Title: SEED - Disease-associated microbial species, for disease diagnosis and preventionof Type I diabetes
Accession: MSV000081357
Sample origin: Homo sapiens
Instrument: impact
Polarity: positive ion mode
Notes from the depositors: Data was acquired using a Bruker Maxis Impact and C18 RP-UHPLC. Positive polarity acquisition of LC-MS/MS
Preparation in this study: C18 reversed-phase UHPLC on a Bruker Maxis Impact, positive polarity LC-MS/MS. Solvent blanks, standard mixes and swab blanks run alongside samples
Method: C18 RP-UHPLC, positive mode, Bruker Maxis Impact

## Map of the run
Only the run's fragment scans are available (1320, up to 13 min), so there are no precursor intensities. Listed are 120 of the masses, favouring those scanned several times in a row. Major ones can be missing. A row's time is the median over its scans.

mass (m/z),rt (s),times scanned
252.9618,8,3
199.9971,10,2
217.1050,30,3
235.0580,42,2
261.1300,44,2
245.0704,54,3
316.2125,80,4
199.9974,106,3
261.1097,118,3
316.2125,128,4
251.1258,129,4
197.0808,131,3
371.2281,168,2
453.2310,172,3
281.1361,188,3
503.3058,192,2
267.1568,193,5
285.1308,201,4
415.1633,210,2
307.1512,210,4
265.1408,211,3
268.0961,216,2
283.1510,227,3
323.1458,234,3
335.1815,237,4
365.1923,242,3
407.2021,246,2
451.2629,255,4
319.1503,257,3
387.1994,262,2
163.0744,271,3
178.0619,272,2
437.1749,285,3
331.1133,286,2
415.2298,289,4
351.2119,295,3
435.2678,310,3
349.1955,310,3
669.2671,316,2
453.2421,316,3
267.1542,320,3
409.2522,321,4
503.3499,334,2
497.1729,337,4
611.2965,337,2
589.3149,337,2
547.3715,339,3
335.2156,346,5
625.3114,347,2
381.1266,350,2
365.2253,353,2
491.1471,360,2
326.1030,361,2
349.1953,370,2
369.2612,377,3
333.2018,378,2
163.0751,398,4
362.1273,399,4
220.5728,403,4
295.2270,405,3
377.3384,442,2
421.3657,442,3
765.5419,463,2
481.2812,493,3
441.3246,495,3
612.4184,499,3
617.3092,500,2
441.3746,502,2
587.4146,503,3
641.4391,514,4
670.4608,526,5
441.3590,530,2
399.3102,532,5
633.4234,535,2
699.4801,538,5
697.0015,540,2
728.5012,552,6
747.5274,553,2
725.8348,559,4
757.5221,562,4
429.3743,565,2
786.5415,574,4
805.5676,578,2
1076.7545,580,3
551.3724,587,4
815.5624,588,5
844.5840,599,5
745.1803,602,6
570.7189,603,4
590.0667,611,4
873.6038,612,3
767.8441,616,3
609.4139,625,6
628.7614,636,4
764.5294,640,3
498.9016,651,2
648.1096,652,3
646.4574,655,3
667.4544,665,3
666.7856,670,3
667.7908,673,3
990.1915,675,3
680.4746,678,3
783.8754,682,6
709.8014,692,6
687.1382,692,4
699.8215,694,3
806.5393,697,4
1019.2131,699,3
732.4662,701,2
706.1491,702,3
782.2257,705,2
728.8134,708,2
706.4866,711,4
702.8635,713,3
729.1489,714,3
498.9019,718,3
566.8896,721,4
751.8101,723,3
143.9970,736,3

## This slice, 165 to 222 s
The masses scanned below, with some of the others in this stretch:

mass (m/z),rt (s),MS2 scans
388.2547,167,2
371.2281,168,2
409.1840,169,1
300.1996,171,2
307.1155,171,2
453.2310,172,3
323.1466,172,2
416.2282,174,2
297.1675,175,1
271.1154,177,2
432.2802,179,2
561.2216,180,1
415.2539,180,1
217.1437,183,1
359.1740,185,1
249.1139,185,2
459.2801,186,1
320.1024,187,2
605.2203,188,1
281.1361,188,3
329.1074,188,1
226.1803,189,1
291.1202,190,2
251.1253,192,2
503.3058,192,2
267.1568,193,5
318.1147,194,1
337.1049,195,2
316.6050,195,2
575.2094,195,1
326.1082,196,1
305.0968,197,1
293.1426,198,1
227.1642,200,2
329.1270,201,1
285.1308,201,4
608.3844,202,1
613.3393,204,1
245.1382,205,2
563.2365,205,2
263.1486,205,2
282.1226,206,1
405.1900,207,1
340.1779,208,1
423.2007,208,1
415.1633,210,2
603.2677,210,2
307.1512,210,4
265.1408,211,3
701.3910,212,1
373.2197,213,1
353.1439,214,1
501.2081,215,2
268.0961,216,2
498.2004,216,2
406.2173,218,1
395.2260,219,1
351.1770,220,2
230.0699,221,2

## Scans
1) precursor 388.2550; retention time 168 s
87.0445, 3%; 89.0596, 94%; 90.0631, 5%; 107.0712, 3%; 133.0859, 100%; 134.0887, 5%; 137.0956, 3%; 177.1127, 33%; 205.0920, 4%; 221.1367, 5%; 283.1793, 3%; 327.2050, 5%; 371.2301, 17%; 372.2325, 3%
Likely Octaethylene glycol, OCCOCCOCCOCCOCCOCCOCCOCCO (C16H34O9, [M+NH4]+). (p = 0.87).
Ranked candidates for C16H34O9 [M+NH4]+:
Octaethylene glycol, OCCOCCOCCOCCOCCOCCOCCOCCO (87%)
other (13%)
Assigned peaks:
m/z 89.0596 C4H9O2+ (*CCOCCO)
m/z 133.0859 C6H13O3+ (*CCOCCOCCO)
m/z 177.1127 C8H17O4+ (*CCOCCOCCOCCO)
m/z 327.2050 C14H31O8+ (*OCCOCCOCCOCCOCCOCCOCCO)
m/z 371.2301 C16H35O9+ (NH3 lost)

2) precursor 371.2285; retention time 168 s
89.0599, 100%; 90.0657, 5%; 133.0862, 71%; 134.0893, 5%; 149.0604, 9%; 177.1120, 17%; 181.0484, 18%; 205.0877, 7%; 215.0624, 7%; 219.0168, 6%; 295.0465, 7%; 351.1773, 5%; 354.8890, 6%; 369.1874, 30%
Elutes with scan 1, and together they fit one molecule, C16H34O9, as [M+NH4]+ there and [M+H]+ here. The ion is then C16H35O9+.
Assigned peaks:
m/z 89.0599 C4H9O2+
m/z 133.0862 C6H13O3+
m/z 149.0604 C9H9O2+
m/z 177.1120 C8H17O4+
m/z 181.0484 C9H9O4+

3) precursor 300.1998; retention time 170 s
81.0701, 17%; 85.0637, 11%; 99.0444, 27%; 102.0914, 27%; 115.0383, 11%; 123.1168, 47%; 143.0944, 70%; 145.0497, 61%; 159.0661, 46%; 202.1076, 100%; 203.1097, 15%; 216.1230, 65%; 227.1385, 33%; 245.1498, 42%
Ion formula probably C12H30NO7+. The call may need more than this one scan. (p = 0.64).
Assigned peaks:
m/z 81.0701 C6H9+
m/z 85.0637 C5H9O+
m/z 99.0444 C5H7O2+
m/z 115.0383 C5H7O3+
m/z 123.1168 C9H15+
m/z 145.0497 C6H9O4+
m/z 159.0661 C7H11O4+
m/z 202.1076 C9H16NO4+
m/z 216.1230 C10H18NO4+

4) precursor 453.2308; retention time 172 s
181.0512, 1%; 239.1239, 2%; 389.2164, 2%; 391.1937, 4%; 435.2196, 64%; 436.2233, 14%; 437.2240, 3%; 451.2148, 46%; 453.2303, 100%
Neutral losses: H2O to 435.2196. Ranked ion formulas (unconfirmed): C18H38NaO11+ 0.23.

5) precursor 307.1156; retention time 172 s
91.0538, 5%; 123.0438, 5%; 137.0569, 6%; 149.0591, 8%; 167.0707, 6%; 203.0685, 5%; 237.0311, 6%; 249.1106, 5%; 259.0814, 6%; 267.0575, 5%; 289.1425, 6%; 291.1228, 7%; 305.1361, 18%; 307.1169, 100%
Unassigned.

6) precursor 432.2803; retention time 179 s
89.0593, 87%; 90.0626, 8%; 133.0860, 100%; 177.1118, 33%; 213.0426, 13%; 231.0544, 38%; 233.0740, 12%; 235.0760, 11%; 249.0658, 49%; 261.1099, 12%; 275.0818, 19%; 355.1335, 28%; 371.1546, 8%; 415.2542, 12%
Likely Nonaethylene glycol, OCCOCCOCCOCCOCCOCCOCCOCCOCCO (C18H38O10, [M+NH4]+). (p = 0.80).
Ranked candidates for C18H38O10 [M+NH4]+:
Nonaethylene glycol, OCCOCCOCCOCCOCCOCCOCCOCCOCCO (80%)
other (20%)
Assigned peaks:
m/z 89.0593 C4H9O2+ (*CCOCCO)
m/z 133.0860 C6H13O3+ (*CCOCCOCCO)
m/z 177.1118 C8H17O4+ (*CCOCCOCCOCCO)
m/z 415.2542 C18H39O10+ (NH3 lost)

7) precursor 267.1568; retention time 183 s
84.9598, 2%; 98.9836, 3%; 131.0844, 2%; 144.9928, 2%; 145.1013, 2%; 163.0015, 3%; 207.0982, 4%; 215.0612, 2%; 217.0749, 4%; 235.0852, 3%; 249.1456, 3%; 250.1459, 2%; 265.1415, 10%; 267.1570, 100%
Ion formula probably C13H24NaO4+. A better scan would help confirm this.

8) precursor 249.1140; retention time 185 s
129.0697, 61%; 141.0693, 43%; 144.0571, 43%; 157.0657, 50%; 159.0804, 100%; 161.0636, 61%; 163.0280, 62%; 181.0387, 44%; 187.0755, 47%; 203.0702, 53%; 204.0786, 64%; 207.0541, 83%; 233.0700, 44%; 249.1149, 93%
Ion formula probably C14H17O4+. (p = 0.57).
Assigned peaks:
m/z 129.0697 C10H9+
m/z 141.0693 C11H9+
m/z 157.0657 C11H9O+ (C3H8O3 lost)
m/z 159.0804 C11H11O+ (C3H6O3 lost)
m/z 187.0755 C12H11O2+ (C2H6O2 lost)
m/z 203.0702 C12H11O3+ (C2H6O lost)
m/z 249.1149 C14H17O4+ precursor

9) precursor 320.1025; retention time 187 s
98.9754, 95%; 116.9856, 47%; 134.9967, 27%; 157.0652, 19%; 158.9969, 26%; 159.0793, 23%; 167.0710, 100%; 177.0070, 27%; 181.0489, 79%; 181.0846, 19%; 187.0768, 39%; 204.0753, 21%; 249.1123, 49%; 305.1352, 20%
Unassigned.

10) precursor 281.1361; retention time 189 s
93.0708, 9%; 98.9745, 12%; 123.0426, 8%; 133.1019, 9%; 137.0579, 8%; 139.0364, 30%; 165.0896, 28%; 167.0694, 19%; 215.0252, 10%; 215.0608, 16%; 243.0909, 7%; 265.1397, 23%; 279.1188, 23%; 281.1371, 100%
Small ions: 93.0708 C7H9+.

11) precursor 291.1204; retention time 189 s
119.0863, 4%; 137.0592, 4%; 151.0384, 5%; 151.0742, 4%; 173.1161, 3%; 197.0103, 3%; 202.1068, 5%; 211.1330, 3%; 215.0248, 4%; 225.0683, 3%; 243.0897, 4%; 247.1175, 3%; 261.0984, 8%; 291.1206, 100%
Not annotated.

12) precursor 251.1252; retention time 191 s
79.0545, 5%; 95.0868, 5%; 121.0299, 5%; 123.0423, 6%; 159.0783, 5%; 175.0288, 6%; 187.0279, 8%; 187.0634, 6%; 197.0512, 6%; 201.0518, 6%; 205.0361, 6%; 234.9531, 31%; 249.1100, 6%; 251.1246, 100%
Small ions: 95.0868 C7H11+.

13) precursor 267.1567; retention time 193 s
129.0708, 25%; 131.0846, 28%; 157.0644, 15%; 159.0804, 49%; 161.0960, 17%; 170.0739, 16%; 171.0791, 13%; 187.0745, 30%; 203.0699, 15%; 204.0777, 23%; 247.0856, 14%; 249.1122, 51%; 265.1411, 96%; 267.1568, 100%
Composition C13H24NaO4+; not identified further. A better scan would help confirm this.

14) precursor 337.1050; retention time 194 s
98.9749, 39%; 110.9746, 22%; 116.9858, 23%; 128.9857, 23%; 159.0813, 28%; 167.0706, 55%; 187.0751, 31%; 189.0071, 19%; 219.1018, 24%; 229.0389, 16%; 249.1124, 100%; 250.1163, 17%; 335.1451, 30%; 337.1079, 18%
Likely calcium adduct ion: CaC11H23NO8+. (p = 0.63)

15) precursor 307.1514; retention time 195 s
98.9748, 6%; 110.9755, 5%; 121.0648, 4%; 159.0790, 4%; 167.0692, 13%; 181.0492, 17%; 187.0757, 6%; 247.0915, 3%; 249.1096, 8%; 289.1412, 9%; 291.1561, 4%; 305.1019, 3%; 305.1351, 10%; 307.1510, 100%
Ion formula probably C17H23O5+. A better scan would help confirm this. (p = 0.59).
Assigned peaks:
m/z 121.0648 C8H9O+
m/z 159.0790 C11H11O+
m/z 167.0692 C9H11O3+
m/z 181.0492 C9H9O4+
m/z 187.0757 C12H11O2+
m/z 249.1096 C14H17O4+ (C3H6O lost)
m/z 289.1412 C17H21O4+ (H2O lost)
m/z 307.1510 C17H23O5+ precursor

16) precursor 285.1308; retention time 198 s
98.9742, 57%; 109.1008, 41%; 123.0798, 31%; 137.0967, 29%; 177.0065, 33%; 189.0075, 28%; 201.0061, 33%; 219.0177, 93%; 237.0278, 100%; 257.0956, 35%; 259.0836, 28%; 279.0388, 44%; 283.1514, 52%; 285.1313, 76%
Neutral losses: C6H10O5 to 123.0798, C6H8O6 to 109.1008.

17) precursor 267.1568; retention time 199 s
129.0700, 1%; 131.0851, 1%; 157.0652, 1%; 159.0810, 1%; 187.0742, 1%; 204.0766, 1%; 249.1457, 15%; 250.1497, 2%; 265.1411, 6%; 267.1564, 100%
[M+Na]+ of C13H24O4; a weak lead is Brassylic acid, O=C(O)CCCCCCCCCCCC(=O)O or something close to it. (p = 0.54).
Ranked candidates for C13H24O4 [M+Na]+:
Brassylic acid, O=C(O)CCCCCCCCCCCC(=O)O (35%)
7-Megastigmene-3,5,6,9-tetraol, CC(O)C=CC1(O)C(C)(C)CC(O)CC1(C)O (3%)
other (62%)
Assigned peaks:
m/z 129.0700 C10H9+
m/z 249.1457 C13H22NaO3+ (H2O lost)
m/z 267.1564 C13H24NaO4+ precursor

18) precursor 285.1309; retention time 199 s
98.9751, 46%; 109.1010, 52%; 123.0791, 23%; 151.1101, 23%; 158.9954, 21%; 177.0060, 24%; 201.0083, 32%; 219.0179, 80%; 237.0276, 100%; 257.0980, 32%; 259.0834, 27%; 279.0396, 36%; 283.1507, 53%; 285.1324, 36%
Neutral losses: C2H4 to 257.0980, C6H10O5 to 123.0791.

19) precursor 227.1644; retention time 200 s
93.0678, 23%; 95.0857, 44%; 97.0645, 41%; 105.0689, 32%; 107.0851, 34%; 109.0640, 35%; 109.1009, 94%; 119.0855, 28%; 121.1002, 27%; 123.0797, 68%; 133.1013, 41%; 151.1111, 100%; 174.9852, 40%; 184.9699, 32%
C13H23O3+; most likely C13H22O3 as [M+H]+. No structure assigned. (p = 0.78).
Assigned peaks:
m/z 95.0857 C7H11+
m/z 97.0645 C6H9O+
m/z 105.0689 C8H9+
m/z 107.0851 C8H11+
m/z 109.0640 C7H9O+
m/z 109.1009 C8H13+
m/z 119.0855 C9H11+
m/z 121.1002 C9H13+
m/z 123.0797 C8H11O+
m/z 133.1013 C10H13+
m/z 151.1111 C10H15O+ (C3H8O2 lost)

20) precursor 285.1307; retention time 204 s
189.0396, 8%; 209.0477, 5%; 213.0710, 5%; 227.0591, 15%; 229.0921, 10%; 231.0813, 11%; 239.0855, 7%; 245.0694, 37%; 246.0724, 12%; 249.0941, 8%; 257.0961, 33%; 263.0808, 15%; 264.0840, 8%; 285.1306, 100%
Composition C12H22NaO6+; not identified further. Another ion of the same compound would help confirm this. Much of the strong signal is not assigned to this ion.

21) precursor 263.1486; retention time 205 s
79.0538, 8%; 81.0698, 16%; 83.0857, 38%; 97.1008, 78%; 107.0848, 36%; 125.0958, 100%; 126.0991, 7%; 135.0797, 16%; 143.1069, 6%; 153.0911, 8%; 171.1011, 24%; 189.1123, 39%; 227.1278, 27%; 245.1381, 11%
Tentative: MG 9:1;O2 (C12H22O6, [M+H]+).
Assigned peaks:
m/z 79.0538 C6H7+
m/z 81.0698 C6H9+
m/z 83.0857 C6H11+
m/z 97.1008 C7H13+
m/z 107.0848 C8H11+
m/z 125.0958 C8H13O+
m/z 135.0797 C9H11O+
m/z 143.1069 C8H15O2+
m/z 153.0911 C9H13O2+
m/z 171.1011 C9H15O3+ (C3H8O3 lost)
m/z 189.1123 C9H17O4+ (C3H6O2 lost)
m/z 227.1278 C12H19O4+ (2 H2O lost)
m/z 245.1381 C12H21O5+ (H2O lost)

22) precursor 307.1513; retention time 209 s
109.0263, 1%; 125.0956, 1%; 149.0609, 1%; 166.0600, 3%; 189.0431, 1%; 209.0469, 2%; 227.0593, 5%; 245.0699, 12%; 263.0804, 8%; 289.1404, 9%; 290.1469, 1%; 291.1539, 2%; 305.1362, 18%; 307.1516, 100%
C15H24NaO5+; most likely C15H24O5 as [M+Na]+. No structure assigned.

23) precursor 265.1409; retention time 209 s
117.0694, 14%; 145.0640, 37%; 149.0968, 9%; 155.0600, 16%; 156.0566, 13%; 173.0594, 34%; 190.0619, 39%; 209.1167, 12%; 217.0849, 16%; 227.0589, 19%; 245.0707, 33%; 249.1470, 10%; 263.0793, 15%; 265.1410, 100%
Ion formula probably C15H21O4+. A better scan would help confirm this.

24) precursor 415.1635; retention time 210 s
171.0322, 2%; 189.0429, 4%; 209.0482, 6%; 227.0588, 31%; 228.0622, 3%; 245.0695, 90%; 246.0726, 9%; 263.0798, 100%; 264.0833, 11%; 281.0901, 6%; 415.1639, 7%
Ranked ion formulas (unconfirmed): C20H23N4O6+ 0.09; C23H22F3N2O2+ 0.09.

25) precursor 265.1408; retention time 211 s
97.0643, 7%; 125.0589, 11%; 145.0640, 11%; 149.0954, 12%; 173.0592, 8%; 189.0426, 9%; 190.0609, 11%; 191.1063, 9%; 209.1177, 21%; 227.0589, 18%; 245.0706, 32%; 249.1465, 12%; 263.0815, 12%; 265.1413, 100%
Ion formula probably C15H21O4+. (p = 0.78).
Assigned peaks:
m/z 97.0643 C6H9O+
m/z 125.0589 C7H9O2+
m/z 145.0640 C10H9O+
m/z 149.0954 C10H13O+
m/z 191.1063 C12H15O2+ (C3H6O2 lost)
m/z 209.1177 C12H17O3+ (C3H4O lost)
m/z 265.1413 C15H21O4+ precursor

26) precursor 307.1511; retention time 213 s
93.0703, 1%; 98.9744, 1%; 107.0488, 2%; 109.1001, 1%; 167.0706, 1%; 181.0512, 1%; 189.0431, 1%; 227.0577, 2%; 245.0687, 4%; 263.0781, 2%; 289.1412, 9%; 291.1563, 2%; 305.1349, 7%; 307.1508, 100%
Ion formula probably C15H24NaO5+.

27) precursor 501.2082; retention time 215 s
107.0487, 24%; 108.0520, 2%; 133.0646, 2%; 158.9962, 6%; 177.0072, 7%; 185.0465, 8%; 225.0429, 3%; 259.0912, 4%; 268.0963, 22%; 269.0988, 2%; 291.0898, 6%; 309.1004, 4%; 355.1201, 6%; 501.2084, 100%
[M+Na]+ of C25H34O9; a weak lead is OCC1OC(OC(CCc2ccc(O)cc2)CC(O)CCc2ccc(O)cc2)C(O)C(O)C1O or something close to it. (p = 0.51).
Assigned peaks:
m/z 133.0646 C9H9O+
m/z 185.0465 C8H9O5+
m/z 291.0898 C15H15O6+
m/z 309.1004 C15H17O7+

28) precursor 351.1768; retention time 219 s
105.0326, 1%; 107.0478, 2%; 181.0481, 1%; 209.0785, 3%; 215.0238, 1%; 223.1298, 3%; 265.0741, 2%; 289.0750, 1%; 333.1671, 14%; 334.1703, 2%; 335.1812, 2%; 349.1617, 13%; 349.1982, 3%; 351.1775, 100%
Neutral losses: H2O to 333.1671. Ranked ion formulas (unconfirmed): C14H27N2O8+ 0.63. If right, neutral C14H26N2O8, [M+H]+. If C14H27N2O8+: assigned ions: 333.1671 C14H25N2O7+, 223.1298 C8H19N2O5+, 209.0785 C6H13N2O6+, 181.0481 C9H9O4+, 107.0478 C7H7O+, 105.0326 C7H5O+.

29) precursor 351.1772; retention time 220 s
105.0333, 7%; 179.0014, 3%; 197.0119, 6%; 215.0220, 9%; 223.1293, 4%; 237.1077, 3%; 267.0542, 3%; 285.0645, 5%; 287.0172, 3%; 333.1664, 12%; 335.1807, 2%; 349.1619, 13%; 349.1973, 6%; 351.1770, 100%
Neutral losses: H2O to 333.1664.

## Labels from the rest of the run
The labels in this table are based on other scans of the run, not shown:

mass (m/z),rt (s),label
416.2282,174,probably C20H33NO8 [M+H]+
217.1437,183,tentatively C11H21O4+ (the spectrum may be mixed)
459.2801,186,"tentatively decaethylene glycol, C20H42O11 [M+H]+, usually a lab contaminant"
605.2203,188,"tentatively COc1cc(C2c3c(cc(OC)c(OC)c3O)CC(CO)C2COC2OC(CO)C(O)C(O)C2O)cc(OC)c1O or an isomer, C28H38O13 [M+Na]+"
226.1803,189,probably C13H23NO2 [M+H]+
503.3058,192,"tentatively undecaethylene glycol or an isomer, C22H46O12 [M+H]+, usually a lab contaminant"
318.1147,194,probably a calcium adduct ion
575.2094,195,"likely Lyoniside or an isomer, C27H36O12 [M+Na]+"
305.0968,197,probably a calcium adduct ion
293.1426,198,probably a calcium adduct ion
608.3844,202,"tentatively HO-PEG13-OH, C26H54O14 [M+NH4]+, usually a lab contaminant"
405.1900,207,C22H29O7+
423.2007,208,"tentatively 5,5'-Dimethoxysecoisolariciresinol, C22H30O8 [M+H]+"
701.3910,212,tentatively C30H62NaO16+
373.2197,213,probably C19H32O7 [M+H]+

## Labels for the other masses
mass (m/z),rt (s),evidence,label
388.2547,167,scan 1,"likely Octaethylene glycol, C16H34O9 [M+NH4]+, usually a lab contaminant"
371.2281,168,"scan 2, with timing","probably [M+H]+ of the molecule that gives 388.2547 (likely Octaethylene glycol), usually a lab contaminant"
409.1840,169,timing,"probably [M+K]+ of the molecule that gives 388.2547 (likely Octaethylene glycol), usually a lab contaminant"
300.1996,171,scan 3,tentatively C12H30NO7+
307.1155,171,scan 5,unlabelled
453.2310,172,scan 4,unlabelled
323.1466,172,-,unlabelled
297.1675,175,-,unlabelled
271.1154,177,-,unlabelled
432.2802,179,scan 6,"likely Nonaethylene glycol, C18H38O10 [M+NH4]+, usually a lab contaminant"
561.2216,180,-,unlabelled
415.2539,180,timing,"probably [M+H]+ of the molecule that gives 432.2802 (likely Nonaethylene glycol), usually a lab contaminant"
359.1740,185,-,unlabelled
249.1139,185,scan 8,tentatively C14H17O4+
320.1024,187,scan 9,unlabelled
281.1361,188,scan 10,unlabelled
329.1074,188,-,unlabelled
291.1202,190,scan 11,unlabelled
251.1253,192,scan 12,unlabelled
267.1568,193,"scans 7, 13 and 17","tentatively Brassylic acid or an isomer, C13H24O4 [M+Na]+, usually a lab contaminant"
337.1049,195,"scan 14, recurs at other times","probably a calcium adduct ion (perhaps background, or a peak's tail)"
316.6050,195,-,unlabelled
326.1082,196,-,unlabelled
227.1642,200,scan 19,probably C13H22O3 [M+H]+
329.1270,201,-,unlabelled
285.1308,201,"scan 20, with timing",probably [M+Na]+ of the molecule that gives 263.1486 (tentatively MG 9:1;O2 or an isomer)
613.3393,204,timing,"probably [M+Na]+ of the molecule that gives 608.3844 (tentatively HO-PEG13-OH), usually a lab contaminant"
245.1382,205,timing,probably [M+H-H2O]+ of the molecule that gives 263.1486 (tentatively MG 9:1;O2 or an isomer)
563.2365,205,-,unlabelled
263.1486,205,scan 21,"tentatively MG 9:1;O2 or an isomer, C12H22O6 [M+H]+"
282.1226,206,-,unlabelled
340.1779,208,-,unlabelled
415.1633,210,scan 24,unlabelled
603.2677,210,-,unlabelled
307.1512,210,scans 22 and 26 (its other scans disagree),probably C15H24O5 [M+Na]+
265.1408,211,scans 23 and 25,tentatively C15H21O4+
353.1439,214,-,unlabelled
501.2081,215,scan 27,"tentatively OCC1OC(OC(CCc2ccc(O)cc2)CC(O)CCc2ccc(O)cc2)C(O)C(O)C1O or an isomer, C25H34O9 [M+Na]+"
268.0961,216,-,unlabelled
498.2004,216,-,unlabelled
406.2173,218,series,"probably an ethoxylated polymer, one of a series 44.026 Da apart in neutral mass"
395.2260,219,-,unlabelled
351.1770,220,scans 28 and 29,unlabelled
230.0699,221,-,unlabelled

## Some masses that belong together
- At 167 s, 3 masses probably come from one molecule, likely Octaethylene glycol (C16H34O9), usually a lab contaminant: 388.2547 [M+NH4]+, 371.2281 [M+H]+ and 409.1840 [M+K]+.
- At 179 s, 2 masses probably come from one molecule, likely Nonaethylene glycol (C18H38O10), usually a lab contaminant: 432.2802 [M+NH4]+ and 415.2539 [M+H]+.
- At 202 s, 2 masses probably come from one molecule, tentatively HO-PEG13-OH (C26H54O14), usually a lab contaminant: 608.3844 [M+NH4]+ and 613.3393 [M+Na]+.
- At 205 s, 3 masses probably come from one molecule, tentatively MG 9:1;O2 or an isomer (C12H22O6): 263.1486 [M+H]+, 285.1308 [M+Na]+ and 245.1382 [M+H-H2O]+.